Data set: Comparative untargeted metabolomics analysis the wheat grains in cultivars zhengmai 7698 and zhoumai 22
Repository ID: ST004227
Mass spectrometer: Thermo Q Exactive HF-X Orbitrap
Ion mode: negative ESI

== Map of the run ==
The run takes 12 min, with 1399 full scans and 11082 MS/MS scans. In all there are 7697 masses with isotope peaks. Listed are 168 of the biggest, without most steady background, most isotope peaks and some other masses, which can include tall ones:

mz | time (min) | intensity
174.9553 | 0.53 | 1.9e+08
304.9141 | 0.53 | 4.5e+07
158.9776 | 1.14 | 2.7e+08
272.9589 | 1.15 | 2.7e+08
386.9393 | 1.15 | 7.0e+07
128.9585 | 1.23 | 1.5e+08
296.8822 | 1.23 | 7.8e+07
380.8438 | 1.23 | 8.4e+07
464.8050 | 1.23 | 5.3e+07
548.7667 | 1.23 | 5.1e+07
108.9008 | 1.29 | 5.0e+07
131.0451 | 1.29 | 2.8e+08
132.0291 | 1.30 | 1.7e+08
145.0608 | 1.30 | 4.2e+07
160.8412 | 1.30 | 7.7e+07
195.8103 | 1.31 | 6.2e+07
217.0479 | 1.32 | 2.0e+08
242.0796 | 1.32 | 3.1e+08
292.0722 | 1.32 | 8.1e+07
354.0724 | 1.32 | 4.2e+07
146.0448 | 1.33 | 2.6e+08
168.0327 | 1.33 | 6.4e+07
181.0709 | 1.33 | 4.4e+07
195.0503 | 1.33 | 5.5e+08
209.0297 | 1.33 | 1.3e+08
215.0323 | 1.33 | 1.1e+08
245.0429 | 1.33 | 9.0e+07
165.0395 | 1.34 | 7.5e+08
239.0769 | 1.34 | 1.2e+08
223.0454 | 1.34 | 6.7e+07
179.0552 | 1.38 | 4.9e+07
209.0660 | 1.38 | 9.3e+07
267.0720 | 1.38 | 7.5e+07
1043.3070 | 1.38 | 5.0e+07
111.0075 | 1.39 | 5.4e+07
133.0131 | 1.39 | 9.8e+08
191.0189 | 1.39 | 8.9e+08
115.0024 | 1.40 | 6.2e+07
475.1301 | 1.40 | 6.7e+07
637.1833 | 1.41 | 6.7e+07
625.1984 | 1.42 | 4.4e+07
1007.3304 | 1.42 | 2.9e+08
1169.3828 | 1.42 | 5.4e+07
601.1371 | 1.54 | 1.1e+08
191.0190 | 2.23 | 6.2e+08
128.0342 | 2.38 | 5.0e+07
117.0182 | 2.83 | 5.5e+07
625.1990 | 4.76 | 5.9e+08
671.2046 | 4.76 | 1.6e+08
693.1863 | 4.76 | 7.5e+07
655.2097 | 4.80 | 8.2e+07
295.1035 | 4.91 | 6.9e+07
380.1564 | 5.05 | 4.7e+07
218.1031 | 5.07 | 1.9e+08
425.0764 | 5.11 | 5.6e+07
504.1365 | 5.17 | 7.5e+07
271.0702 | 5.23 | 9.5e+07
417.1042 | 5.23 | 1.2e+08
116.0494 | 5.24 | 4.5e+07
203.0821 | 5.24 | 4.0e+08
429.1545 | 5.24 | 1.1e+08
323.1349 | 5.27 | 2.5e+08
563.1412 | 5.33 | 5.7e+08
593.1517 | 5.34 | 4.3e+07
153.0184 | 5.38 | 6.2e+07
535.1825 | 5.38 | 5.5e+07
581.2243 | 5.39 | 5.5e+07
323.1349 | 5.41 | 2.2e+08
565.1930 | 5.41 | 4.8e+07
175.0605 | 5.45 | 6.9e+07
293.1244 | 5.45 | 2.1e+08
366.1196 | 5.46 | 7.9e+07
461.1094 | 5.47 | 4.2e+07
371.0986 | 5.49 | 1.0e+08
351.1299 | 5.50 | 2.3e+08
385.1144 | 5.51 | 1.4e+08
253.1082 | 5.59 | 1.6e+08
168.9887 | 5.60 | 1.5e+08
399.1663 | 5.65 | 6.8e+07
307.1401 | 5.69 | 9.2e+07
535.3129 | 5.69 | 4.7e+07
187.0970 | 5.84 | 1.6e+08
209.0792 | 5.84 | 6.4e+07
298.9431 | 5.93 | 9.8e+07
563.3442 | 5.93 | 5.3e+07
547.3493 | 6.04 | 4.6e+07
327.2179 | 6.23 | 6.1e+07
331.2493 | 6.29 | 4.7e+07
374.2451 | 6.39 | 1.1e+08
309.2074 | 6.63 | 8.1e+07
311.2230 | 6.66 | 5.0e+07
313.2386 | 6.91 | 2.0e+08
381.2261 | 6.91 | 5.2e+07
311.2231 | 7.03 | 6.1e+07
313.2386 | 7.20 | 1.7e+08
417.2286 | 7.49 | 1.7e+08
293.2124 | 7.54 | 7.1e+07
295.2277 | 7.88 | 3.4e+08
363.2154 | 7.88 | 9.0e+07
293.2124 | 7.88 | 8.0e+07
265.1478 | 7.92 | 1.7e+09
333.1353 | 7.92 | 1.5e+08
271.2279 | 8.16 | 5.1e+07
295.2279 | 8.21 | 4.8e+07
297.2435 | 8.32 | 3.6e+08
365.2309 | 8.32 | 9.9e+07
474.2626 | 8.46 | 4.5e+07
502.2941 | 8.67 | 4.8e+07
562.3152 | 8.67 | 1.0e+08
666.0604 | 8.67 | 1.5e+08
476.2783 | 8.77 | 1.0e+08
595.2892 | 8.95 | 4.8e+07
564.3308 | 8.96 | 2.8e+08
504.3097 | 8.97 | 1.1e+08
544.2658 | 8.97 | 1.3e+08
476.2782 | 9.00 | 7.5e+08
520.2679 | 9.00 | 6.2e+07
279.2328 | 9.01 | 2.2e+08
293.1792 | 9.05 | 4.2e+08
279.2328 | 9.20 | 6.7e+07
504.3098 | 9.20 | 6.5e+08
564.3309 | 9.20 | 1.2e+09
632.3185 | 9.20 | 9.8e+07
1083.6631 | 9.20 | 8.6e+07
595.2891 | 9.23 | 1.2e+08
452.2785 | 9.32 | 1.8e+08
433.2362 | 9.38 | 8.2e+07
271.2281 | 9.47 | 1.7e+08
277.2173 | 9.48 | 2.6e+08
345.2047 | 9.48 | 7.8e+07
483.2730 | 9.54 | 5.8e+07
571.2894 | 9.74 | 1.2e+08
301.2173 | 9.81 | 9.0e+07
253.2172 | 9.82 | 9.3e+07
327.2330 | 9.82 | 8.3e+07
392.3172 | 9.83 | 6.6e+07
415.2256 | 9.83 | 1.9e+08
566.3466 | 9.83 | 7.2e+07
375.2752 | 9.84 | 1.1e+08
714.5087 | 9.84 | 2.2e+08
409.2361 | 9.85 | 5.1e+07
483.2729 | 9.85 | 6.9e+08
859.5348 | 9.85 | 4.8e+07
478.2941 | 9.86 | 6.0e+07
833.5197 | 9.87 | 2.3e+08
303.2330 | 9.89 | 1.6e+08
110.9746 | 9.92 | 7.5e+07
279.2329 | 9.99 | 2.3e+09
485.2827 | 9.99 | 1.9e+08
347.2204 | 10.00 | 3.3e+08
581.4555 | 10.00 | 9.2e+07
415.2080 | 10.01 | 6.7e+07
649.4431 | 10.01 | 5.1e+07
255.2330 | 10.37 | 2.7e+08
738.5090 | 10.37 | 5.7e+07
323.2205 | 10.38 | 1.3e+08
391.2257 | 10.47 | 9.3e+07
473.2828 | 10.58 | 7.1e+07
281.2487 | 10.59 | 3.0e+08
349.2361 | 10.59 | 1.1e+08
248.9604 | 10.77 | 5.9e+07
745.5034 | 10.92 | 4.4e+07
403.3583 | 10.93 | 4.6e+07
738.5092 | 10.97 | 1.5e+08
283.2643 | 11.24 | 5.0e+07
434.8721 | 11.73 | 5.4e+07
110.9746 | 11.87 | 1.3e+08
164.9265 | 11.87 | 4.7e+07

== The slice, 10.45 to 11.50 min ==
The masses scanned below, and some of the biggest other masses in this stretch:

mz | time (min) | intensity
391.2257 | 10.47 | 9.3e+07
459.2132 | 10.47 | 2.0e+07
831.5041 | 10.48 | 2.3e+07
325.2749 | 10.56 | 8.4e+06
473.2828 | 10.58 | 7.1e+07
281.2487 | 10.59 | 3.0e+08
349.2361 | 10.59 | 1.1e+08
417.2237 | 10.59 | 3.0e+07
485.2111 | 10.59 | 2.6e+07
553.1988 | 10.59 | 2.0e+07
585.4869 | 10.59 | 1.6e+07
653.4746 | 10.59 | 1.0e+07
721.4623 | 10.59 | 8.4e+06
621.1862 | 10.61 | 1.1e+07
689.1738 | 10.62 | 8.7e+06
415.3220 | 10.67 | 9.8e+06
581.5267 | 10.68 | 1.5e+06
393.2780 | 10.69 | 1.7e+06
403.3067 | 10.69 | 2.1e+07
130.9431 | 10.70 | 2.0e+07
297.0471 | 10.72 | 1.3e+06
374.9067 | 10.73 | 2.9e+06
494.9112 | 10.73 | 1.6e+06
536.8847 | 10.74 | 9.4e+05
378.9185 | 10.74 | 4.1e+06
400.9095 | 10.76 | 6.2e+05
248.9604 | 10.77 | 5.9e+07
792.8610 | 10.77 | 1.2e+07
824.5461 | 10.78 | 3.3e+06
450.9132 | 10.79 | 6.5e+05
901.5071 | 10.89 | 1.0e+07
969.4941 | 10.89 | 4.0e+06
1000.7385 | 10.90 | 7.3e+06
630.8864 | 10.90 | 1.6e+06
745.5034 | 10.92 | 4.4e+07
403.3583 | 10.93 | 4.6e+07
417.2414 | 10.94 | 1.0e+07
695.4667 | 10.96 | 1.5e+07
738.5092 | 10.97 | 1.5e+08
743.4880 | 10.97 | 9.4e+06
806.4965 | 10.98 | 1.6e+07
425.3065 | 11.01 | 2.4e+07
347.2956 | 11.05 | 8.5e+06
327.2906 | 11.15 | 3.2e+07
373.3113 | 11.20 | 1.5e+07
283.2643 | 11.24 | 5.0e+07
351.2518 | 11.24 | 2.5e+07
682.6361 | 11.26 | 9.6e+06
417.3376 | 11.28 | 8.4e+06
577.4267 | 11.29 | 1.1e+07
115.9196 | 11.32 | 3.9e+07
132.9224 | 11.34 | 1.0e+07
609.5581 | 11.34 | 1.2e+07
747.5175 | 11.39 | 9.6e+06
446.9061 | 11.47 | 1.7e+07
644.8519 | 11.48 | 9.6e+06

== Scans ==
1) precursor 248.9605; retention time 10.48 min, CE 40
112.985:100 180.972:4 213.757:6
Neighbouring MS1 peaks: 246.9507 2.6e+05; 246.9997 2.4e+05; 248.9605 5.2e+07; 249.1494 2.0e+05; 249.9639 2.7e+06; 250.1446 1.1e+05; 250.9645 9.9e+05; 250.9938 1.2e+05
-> Likely inorganic or metal-containing ion.

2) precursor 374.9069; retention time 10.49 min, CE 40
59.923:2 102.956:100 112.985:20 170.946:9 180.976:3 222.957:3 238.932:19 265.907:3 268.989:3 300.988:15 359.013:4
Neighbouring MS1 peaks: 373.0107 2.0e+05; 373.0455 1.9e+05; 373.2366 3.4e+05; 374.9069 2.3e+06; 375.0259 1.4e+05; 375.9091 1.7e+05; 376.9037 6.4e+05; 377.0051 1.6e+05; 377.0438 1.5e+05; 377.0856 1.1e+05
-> Likely salt cluster ion: C5H5O10ClNa5-. A better scan would help confirm this.

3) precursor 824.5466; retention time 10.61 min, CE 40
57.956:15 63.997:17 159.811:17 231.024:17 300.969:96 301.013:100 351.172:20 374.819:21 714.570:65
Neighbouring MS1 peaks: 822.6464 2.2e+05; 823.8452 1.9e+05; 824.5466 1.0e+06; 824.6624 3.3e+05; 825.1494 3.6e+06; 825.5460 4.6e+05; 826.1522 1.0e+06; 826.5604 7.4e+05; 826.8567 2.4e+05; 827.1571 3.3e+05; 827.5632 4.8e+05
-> Tentative composition C45H79NO10P-. A better scan would help confirm this. The spectrum may be mixed.

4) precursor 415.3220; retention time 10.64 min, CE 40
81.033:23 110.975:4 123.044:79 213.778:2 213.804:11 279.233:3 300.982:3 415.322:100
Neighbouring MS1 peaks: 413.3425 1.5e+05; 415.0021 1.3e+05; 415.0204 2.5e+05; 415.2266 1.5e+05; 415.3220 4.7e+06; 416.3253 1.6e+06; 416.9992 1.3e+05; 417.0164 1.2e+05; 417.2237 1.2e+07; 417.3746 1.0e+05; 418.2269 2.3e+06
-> Tentative formulas, best first: C27H43O3-, score 0.62. The first would be C27H44O3 as [M-H]-. Assuming C27H43O3-: assigned product ions: 123.044 C7H7O2-, 81.033 C5H5O-.

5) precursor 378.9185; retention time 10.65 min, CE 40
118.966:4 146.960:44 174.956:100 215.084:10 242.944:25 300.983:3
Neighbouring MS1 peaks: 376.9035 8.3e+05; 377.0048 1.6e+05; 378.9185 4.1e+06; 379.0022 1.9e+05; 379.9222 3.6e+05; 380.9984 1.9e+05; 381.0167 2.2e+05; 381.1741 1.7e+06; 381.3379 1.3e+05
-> Likely inorganic or metal-containing ion.

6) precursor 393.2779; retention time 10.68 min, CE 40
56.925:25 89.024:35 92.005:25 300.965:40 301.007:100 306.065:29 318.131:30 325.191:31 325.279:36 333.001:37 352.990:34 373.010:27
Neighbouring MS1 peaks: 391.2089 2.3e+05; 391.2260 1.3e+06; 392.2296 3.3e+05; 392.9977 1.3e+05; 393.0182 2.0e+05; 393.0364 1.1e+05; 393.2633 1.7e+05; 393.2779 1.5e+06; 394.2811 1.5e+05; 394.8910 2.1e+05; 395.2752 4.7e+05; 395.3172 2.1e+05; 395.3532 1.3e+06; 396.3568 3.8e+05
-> Ion formula C25H38NaO2-; adduct and structure open. This ion alone may not settle the call. Much of the strong signal is not assigned to this ion.

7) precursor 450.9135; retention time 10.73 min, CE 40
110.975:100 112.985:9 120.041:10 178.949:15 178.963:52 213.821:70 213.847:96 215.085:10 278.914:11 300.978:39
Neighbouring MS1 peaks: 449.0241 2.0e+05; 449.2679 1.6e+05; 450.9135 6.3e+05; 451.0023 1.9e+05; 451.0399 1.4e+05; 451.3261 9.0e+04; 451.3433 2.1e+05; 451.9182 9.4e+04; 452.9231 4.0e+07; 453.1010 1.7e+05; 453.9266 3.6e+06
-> Likely inorganic or metal-containing ion. The spectrum may be mixed.

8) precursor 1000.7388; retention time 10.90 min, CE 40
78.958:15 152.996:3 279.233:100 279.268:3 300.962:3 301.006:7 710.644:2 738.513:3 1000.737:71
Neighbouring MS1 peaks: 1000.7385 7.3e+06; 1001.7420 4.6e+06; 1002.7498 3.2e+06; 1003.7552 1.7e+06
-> Likely formula C59H104NO9P ([M-H]-, ion C59H103NO9P-).

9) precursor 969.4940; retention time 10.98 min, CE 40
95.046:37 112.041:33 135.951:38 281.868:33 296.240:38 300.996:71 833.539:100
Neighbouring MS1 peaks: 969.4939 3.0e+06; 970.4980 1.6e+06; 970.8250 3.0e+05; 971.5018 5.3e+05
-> Tentative composition C47H77F3O15P-. This ion alone may not settle the call. Much of the strong signal is not assigned to this ion.

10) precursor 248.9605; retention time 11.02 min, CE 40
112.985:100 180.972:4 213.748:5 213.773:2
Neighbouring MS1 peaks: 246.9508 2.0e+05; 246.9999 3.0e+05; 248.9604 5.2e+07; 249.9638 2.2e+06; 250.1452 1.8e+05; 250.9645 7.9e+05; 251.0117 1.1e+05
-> Likely inorganic or metal-containing ion.

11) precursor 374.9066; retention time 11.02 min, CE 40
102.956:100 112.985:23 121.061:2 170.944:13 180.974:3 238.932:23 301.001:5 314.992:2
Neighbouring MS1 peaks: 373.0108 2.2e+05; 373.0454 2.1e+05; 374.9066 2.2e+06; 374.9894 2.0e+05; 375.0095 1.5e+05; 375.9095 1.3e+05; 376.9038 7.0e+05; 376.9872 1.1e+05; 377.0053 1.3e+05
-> Likely salt cluster ion: C5H5O10ClNa5-.

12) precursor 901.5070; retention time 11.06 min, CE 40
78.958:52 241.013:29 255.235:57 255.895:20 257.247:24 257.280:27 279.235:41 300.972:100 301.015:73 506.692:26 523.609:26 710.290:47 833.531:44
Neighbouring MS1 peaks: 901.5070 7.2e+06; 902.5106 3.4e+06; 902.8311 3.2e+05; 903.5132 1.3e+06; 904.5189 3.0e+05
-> Tentative composition C44H79NaO15P-. This ion alone may not settle the call.

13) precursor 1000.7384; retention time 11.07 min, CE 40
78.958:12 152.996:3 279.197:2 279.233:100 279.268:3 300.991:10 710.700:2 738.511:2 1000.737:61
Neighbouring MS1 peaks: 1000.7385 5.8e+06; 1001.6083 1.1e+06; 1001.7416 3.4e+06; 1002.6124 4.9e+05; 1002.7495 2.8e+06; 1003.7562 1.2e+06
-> Likely formula C59H104NO9P ([M-H]-, ion C59H103NO9P-).

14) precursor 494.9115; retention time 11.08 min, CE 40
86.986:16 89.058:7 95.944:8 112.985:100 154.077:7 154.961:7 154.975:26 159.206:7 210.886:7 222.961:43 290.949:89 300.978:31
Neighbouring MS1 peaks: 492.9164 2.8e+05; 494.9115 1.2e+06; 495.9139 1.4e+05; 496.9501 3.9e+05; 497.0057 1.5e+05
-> Likely inorganic or metal-containing ion.

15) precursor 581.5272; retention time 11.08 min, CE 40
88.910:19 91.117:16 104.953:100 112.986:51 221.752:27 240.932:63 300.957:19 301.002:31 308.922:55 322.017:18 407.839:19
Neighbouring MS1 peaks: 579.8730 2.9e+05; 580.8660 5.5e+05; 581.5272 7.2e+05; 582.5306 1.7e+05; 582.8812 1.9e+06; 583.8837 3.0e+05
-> Likely inorganic or metal-containing ion.

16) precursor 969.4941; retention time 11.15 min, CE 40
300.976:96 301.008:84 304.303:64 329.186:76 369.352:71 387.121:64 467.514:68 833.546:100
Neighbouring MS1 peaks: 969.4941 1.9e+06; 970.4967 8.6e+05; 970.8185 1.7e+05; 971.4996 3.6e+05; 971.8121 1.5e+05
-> Tentative composition C47H77F3O15P-. This ion alone may not settle the call.
Peak assignments:
  329.186 = C17H30O4P-

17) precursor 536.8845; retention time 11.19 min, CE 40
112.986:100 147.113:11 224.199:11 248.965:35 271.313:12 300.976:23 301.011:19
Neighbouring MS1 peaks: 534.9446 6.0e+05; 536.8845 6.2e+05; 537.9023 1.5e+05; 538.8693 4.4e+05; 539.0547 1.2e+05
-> Likely inorganic or metal-containing ion.

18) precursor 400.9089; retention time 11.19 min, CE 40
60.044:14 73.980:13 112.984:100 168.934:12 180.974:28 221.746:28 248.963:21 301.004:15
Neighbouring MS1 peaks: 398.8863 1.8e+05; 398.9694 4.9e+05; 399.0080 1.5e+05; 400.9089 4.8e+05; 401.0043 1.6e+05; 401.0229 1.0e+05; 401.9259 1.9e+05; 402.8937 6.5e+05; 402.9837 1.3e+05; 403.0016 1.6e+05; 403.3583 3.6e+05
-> Likely salt cluster ion: C6O6F9NaK-.

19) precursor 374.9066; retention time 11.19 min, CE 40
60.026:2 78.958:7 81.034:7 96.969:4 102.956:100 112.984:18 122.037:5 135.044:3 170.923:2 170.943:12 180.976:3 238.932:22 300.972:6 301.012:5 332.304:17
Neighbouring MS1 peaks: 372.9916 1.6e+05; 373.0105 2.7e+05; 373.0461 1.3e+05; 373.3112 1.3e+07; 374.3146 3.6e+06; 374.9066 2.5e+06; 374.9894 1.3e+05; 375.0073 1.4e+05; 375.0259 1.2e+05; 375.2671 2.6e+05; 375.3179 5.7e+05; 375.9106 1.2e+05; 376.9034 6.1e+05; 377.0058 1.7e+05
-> Likely salt cluster ion: C5H5O10ClNa5-. A better scan would help confirm this. The spectrum may be mixed.

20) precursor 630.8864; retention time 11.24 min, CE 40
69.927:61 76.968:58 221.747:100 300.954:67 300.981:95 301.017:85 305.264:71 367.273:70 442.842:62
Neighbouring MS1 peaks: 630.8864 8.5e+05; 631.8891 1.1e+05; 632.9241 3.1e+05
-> Likely inorganic or metal-containing ion.

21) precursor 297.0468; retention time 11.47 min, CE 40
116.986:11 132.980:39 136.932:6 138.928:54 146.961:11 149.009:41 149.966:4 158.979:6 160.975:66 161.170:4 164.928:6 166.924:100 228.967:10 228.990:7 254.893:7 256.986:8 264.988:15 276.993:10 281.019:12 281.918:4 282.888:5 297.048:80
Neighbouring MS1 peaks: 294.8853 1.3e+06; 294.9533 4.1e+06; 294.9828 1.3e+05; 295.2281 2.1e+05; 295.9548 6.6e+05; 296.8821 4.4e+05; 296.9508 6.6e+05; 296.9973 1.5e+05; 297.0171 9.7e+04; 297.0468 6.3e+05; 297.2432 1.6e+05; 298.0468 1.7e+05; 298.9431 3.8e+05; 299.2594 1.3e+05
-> Likely inorganic or metal-containing ion. The spectrum may be mixed.

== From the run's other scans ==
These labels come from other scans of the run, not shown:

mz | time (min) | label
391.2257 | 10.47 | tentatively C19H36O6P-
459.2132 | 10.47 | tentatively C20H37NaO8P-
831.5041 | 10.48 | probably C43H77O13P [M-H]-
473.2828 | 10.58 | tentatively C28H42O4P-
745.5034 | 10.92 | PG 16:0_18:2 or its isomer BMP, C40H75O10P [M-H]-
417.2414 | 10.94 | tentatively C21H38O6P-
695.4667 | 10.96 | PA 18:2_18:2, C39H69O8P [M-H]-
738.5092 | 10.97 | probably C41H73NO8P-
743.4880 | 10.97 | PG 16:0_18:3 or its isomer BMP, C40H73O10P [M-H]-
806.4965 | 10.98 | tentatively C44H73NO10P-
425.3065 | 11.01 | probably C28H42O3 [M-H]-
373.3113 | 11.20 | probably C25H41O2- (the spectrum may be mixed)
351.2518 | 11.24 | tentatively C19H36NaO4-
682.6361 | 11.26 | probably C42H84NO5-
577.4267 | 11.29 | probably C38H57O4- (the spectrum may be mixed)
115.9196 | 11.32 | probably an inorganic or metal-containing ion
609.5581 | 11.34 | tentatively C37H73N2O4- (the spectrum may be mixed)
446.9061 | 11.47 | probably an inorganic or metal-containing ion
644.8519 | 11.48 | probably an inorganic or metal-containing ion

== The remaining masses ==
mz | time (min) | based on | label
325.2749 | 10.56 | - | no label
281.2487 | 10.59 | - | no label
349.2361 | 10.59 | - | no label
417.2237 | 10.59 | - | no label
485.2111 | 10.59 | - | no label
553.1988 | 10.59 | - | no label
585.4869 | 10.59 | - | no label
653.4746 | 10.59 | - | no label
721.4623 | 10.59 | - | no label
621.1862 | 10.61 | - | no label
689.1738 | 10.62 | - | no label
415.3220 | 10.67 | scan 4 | no label
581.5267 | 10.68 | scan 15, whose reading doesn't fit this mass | no label
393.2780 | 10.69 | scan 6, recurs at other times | probably C25H38NaO2- (the spectrum may be mixed) (perhaps background, or a peak's tail)
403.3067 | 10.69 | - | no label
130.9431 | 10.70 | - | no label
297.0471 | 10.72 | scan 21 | probably an inorganic or metal-containing ion
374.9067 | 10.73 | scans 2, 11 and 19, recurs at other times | probably a salt cluster ion (perhaps background, or a peak's tail)
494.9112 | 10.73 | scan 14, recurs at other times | probably an inorganic or metal-containing ion (perhaps background, or a peak's tail)
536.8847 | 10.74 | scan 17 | probably an inorganic or metal-containing ion
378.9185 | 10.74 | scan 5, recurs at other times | probably an inorganic or metal-containing ion (perhaps background, or a peak's tail)
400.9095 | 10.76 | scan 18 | probably a salt cluster ion
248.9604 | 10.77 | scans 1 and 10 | probably an inorganic or metal-containing ion
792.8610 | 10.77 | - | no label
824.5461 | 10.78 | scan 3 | tentatively C45H79NO10P- (the spectrum may be mixed)
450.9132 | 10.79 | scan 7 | probably an inorganic or metal-containing ion
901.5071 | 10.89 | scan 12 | tentatively C44H79NaO15P-
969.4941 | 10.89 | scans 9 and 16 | tentatively C47H77F3O15P- (the spectrum may be mixed)
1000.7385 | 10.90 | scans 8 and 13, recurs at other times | probably C59H104NO9P [M-H]- (perhaps background, or a peak's tail)
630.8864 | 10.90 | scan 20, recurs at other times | probably an inorganic or metal-containing ion (perhaps background, or a peak's tail)
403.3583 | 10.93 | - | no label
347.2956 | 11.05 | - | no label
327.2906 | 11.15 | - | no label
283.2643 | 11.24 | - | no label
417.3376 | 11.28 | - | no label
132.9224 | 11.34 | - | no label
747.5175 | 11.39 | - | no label